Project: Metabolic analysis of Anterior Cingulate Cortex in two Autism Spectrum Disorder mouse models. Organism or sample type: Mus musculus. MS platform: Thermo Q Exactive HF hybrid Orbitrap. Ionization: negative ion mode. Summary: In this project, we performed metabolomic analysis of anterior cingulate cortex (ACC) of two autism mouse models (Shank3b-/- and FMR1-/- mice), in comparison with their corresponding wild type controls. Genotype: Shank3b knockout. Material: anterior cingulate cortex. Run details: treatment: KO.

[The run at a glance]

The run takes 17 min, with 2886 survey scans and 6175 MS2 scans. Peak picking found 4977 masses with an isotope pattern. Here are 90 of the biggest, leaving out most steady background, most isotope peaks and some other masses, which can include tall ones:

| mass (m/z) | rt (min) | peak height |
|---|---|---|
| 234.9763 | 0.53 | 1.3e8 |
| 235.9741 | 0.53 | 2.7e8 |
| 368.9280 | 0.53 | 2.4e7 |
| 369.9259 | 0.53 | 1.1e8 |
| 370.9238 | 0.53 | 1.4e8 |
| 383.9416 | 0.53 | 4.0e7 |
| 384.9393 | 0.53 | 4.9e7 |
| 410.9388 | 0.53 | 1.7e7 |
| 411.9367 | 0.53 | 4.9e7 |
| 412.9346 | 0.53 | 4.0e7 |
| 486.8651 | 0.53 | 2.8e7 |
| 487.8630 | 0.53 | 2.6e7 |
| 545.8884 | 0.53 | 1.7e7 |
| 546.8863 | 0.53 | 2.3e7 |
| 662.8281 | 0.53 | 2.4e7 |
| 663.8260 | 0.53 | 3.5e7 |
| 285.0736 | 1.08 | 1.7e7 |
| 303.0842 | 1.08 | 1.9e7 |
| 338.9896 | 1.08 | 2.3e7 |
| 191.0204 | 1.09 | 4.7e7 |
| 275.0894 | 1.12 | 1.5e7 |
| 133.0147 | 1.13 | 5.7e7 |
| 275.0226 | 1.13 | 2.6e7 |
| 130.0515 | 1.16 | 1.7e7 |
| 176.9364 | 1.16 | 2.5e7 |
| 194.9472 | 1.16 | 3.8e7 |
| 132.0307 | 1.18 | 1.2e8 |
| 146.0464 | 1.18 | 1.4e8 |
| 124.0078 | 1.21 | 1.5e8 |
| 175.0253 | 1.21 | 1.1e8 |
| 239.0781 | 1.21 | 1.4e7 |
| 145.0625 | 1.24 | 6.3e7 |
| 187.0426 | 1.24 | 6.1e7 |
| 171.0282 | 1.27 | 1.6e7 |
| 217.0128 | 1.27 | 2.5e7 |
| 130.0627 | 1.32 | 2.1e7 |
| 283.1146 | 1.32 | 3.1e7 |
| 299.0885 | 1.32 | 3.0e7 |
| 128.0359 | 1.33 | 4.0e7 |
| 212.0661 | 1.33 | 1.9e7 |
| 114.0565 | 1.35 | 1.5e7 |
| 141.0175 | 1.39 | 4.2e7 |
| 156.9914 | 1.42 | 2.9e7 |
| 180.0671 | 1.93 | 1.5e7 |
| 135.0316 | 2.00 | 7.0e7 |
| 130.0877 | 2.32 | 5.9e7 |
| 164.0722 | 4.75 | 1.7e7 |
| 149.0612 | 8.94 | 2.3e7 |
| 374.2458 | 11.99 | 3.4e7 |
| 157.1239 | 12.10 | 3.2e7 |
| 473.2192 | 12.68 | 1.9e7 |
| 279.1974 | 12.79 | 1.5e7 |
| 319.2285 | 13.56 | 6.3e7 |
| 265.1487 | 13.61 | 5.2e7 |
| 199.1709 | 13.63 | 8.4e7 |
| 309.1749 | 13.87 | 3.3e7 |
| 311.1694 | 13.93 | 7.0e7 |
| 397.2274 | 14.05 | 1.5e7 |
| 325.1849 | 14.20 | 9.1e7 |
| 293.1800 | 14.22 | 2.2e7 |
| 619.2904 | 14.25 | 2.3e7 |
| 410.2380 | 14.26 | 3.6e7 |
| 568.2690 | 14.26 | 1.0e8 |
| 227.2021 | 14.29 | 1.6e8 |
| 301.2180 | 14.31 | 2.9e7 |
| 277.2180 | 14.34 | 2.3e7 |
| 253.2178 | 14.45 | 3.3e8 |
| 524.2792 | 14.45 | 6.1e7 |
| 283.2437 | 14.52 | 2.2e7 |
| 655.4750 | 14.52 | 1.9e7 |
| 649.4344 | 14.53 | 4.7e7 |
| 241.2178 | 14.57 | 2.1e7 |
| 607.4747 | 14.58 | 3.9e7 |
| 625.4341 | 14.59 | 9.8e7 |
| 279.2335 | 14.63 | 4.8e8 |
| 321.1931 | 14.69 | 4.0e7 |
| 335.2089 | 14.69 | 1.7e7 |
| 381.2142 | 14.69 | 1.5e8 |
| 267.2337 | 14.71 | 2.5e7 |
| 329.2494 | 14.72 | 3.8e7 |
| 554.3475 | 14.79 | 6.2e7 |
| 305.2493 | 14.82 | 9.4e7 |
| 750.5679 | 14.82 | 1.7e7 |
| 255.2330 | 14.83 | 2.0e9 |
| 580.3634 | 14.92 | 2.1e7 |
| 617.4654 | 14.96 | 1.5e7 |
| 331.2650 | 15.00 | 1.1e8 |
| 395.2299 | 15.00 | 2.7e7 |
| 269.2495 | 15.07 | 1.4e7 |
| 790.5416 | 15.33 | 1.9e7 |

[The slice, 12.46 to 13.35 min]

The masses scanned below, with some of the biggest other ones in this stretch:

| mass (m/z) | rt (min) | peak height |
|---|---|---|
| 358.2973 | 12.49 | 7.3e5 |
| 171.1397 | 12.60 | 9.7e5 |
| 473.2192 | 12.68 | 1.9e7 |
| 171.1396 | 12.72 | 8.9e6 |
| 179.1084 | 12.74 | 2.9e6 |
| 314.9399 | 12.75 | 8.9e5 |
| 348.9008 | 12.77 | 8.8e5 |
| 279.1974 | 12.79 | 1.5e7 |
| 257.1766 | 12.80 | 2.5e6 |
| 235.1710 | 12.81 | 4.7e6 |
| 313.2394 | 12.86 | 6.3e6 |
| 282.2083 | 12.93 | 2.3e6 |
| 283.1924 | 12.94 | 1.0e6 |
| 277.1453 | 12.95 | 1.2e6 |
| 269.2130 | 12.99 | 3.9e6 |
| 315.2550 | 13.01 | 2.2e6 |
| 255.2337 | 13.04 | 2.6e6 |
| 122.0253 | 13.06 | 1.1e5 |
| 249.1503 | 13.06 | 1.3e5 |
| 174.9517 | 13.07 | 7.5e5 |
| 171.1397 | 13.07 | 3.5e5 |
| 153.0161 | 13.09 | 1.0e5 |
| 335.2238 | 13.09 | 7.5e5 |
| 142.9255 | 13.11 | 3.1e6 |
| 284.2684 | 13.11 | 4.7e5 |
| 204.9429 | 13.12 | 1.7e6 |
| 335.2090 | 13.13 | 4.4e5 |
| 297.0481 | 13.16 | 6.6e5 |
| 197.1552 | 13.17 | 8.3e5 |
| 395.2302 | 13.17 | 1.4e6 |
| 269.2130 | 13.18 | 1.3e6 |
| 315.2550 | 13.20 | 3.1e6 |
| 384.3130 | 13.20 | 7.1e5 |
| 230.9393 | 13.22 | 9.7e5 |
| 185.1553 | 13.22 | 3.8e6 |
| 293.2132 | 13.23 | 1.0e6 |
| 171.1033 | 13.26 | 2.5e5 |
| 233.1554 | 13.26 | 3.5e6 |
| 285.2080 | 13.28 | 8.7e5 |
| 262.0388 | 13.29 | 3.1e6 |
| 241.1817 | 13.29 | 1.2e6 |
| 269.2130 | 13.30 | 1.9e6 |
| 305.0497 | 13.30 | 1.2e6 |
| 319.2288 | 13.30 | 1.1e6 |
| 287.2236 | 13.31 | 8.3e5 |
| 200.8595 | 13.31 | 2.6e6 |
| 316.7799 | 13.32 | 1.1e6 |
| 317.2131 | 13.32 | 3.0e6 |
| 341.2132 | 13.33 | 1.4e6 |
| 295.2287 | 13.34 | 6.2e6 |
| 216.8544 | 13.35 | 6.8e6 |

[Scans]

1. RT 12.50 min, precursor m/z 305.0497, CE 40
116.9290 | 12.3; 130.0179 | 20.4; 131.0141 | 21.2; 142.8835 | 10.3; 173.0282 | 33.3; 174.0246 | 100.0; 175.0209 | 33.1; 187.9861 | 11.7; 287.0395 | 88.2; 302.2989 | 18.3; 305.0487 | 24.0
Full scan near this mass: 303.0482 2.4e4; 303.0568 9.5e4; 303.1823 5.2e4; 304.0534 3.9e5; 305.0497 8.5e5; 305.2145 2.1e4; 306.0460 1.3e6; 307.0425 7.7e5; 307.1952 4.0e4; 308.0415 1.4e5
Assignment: Losses from the precursor: H2O to 287.0395. Candidate ion formulas, none certain: C18H10ClN2O- 0.56; C14H11FN2O3P- 0.33; C15H11ClFN2O2- 0.10. The first would be C18H11ClN2O as [M-H]-. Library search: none.

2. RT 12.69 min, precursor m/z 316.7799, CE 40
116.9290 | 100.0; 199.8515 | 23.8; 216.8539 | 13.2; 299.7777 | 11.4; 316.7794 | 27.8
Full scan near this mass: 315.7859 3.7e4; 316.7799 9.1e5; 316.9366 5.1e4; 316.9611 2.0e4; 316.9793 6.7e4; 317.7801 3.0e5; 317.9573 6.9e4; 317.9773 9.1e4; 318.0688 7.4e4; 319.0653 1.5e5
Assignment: Reads as inorganic or metal-containing ion. Estimated probability 0.80.

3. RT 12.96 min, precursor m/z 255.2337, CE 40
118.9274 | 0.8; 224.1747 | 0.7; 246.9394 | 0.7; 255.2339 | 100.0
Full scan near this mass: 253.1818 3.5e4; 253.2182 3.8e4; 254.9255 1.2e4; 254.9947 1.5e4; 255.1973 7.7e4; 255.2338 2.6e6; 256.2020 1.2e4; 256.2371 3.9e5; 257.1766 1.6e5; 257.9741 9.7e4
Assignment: Composition C16H31O2-; not identified further. Possibly formed in the source.

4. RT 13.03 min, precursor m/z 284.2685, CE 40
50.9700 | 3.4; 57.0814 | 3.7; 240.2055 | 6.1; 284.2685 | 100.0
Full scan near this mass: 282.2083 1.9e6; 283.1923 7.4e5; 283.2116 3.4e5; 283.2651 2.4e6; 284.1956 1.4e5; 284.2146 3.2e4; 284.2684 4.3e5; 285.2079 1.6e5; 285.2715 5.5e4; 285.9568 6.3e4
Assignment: Composition C18H35O2-; not identified further. The selected precursor is its M+1 isotope peak.

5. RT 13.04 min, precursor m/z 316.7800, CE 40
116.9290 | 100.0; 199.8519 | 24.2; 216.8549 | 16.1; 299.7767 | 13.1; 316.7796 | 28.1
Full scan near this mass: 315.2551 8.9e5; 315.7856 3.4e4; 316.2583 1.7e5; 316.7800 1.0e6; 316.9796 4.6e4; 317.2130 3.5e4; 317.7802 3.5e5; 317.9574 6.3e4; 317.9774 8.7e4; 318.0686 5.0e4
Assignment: Reads as inorganic or metal-containing ion. Estimated probability 0.80.

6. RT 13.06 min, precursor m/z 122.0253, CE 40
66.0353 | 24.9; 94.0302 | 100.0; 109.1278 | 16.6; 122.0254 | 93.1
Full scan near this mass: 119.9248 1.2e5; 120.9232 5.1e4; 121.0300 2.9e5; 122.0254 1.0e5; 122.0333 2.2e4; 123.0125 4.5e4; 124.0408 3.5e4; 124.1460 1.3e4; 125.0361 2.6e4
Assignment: Assigned product ions: 94.0302 C5H4NO-, 66.0353 C4H4N-. Likely formula C6H5NO2 ([M-H]-, ion C6H4NO2-). Estimated probability 0.90.

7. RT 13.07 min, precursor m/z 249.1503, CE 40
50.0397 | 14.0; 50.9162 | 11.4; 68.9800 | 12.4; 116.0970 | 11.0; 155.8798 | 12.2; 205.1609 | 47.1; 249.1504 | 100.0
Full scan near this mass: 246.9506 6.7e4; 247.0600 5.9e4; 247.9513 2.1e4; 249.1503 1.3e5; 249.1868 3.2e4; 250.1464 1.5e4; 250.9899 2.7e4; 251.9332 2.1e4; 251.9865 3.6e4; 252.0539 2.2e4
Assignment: Losses from the precursor: CO2 to 205.1609. Ion formula probably C15H21O3-.

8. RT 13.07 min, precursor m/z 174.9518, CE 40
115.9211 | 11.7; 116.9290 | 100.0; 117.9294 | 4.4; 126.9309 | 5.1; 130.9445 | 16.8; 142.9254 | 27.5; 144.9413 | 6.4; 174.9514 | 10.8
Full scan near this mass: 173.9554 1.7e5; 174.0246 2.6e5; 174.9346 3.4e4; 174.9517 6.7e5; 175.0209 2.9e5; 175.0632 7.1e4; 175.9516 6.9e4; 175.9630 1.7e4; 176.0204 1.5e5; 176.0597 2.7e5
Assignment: Reads as inorganic or metal-containing ion. Estimated probability 0.80.

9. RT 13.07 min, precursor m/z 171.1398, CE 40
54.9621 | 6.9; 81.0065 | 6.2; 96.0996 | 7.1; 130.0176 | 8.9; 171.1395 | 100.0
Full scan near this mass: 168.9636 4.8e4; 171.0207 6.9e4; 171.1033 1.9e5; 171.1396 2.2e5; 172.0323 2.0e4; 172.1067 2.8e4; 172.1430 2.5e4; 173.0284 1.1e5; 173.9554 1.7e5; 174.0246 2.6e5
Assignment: Ion formula probably C10H19O2-. The spectrum may be mixed.

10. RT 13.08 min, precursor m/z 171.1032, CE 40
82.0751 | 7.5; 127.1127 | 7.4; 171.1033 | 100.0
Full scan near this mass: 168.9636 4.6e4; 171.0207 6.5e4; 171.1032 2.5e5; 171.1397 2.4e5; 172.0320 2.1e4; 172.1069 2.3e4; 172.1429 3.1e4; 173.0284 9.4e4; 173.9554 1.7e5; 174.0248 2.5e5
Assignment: Losses from the precursor: CO2 to 127.1127. Composition C9H15O3-; not identified further. This scan alone may not settle the call. The spectrum may be mixed.

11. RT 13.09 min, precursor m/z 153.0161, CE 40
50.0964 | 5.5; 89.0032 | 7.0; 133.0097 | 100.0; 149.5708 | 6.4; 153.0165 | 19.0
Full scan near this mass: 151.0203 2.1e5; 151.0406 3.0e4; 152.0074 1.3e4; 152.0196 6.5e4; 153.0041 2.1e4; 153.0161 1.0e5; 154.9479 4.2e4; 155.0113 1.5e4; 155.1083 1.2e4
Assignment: Losses from the precursor: HF to 133.0097. Likely formula C8H4F2O ([M-H]-, ion C8H3F2O-). This scan alone may not settle the call. Estimated probability 0.70.

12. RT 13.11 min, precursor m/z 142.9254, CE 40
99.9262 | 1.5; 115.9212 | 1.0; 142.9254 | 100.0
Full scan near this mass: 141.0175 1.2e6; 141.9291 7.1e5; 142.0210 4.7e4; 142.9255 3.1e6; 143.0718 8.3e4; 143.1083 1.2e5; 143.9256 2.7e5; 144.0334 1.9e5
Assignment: Ion formula probably C3BrN2-.

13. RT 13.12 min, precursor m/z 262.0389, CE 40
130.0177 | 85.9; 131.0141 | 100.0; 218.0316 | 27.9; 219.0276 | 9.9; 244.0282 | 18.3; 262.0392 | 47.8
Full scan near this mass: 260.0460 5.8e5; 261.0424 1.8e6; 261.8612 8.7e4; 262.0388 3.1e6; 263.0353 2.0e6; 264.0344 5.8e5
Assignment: Reads as metal adduct ion. Estimated probability 0.60.

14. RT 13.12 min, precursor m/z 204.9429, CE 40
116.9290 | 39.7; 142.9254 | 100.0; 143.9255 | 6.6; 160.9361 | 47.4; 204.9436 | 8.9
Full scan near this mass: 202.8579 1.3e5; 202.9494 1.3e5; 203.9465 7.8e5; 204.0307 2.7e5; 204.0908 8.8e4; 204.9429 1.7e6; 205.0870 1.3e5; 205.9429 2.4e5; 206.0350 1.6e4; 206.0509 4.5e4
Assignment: Reads as inorganic or metal-containing ion. Estimated probability 0.80.

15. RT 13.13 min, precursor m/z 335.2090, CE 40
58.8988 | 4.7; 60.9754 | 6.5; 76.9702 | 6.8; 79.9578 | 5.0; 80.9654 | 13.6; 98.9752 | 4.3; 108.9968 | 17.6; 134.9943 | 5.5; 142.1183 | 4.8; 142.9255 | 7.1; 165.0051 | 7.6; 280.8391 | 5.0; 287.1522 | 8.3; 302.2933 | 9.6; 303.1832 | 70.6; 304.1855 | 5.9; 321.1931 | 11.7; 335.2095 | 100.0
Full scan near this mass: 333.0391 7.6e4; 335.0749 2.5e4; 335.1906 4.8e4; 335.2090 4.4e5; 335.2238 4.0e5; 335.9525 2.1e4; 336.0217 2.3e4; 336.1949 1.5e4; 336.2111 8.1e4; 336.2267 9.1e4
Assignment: Losses from the precursor: CH4O to 303.1832. Candidate ion formulas, none certain: C16H31O7- 0.50. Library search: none. The spectrum may be mixed.

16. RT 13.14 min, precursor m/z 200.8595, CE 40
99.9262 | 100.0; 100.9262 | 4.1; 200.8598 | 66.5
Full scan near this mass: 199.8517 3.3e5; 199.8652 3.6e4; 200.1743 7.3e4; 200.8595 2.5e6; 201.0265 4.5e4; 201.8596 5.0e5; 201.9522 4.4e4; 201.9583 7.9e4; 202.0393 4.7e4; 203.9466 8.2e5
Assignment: Reads as inorganic or metal-containing ion. This scan alone may not settle the call. Estimated probability 0.78.

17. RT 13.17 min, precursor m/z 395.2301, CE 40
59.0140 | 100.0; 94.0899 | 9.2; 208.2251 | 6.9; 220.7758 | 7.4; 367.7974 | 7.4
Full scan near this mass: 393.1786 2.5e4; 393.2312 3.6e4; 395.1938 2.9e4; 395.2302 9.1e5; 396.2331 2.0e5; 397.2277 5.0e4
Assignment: Candidate ion formulas, none certain: C18H35O9- 0.40. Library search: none.

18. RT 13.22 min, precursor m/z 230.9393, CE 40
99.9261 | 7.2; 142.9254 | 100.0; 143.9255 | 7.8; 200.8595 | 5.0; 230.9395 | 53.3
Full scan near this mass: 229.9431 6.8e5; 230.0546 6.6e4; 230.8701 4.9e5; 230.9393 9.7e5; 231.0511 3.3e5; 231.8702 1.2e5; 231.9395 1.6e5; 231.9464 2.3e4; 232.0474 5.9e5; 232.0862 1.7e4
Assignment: Reads as inorganic or metal-containing ion. Estimated probability 0.80.

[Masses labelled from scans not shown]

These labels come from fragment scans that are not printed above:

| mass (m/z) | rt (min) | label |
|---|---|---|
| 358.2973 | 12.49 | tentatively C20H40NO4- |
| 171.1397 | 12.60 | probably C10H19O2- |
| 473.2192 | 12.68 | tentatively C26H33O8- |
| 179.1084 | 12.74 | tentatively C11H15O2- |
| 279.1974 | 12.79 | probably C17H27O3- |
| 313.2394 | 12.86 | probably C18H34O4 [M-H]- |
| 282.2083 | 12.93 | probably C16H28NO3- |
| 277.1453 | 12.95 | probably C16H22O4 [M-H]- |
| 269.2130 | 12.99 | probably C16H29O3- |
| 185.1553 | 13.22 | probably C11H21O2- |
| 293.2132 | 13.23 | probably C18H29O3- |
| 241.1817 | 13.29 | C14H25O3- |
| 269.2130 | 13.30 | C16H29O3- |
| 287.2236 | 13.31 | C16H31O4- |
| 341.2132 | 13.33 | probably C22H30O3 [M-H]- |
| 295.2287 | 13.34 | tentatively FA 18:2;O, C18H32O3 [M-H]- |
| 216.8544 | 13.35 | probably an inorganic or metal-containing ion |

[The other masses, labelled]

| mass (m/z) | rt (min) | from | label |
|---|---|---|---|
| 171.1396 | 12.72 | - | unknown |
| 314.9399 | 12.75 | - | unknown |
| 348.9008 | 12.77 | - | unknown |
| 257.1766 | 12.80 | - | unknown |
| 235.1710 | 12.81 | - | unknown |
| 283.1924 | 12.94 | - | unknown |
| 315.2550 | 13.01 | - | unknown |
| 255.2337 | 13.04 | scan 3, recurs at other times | probably C16H31O2- (perhaps background, or a peak's tail) |
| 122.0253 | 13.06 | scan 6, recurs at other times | probably C6H5NO2 [M-H]- (perhaps background, or a peak's tail) |
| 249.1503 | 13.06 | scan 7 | tentatively C15H21O3- |
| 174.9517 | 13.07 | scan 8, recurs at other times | probably an inorganic or metal-containing ion (perhaps background, or a peak's tail) |
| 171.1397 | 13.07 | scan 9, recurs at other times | tentatively C10H19O2- (the spectrum may be mixed) (perhaps background, or a peak's tail) |
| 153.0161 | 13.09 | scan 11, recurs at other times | probably C8H4F2O [M-H]- (perhaps background, or a peak's tail) |
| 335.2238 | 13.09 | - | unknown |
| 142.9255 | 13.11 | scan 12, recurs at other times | tentatively C3BrN2- (perhaps background, or a peak's tail) |
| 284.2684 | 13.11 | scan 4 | perhaps an isotope peak of C18H35O2- |
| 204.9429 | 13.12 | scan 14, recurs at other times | probably an inorganic or metal-containing ion (perhaps background, or a peak's tail) |
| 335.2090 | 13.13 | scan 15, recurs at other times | unknown (perhaps background, or a peak's tail) |
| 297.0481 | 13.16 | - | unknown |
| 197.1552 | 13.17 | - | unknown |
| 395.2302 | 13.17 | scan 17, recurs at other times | unknown (perhaps background, or a peak's tail) |
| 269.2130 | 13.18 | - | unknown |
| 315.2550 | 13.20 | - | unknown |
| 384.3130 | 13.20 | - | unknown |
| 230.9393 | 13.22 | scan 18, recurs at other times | probably an inorganic or metal-containing ion (perhaps background, or a peak's tail) |
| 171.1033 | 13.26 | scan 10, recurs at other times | probably C9H15O3- (the spectrum may be mixed) (perhaps background, or a peak's tail) |
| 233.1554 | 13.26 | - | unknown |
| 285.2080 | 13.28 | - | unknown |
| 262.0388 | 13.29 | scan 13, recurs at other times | probably a metal adduct ion (perhaps background, or a peak's tail) |
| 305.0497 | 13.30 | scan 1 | unknown |
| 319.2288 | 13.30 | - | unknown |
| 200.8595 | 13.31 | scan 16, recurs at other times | probably an inorganic or metal-containing ion (perhaps background, or a peak's tail) |
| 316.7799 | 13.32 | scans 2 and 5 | probably an inorganic or metal-containing ion |
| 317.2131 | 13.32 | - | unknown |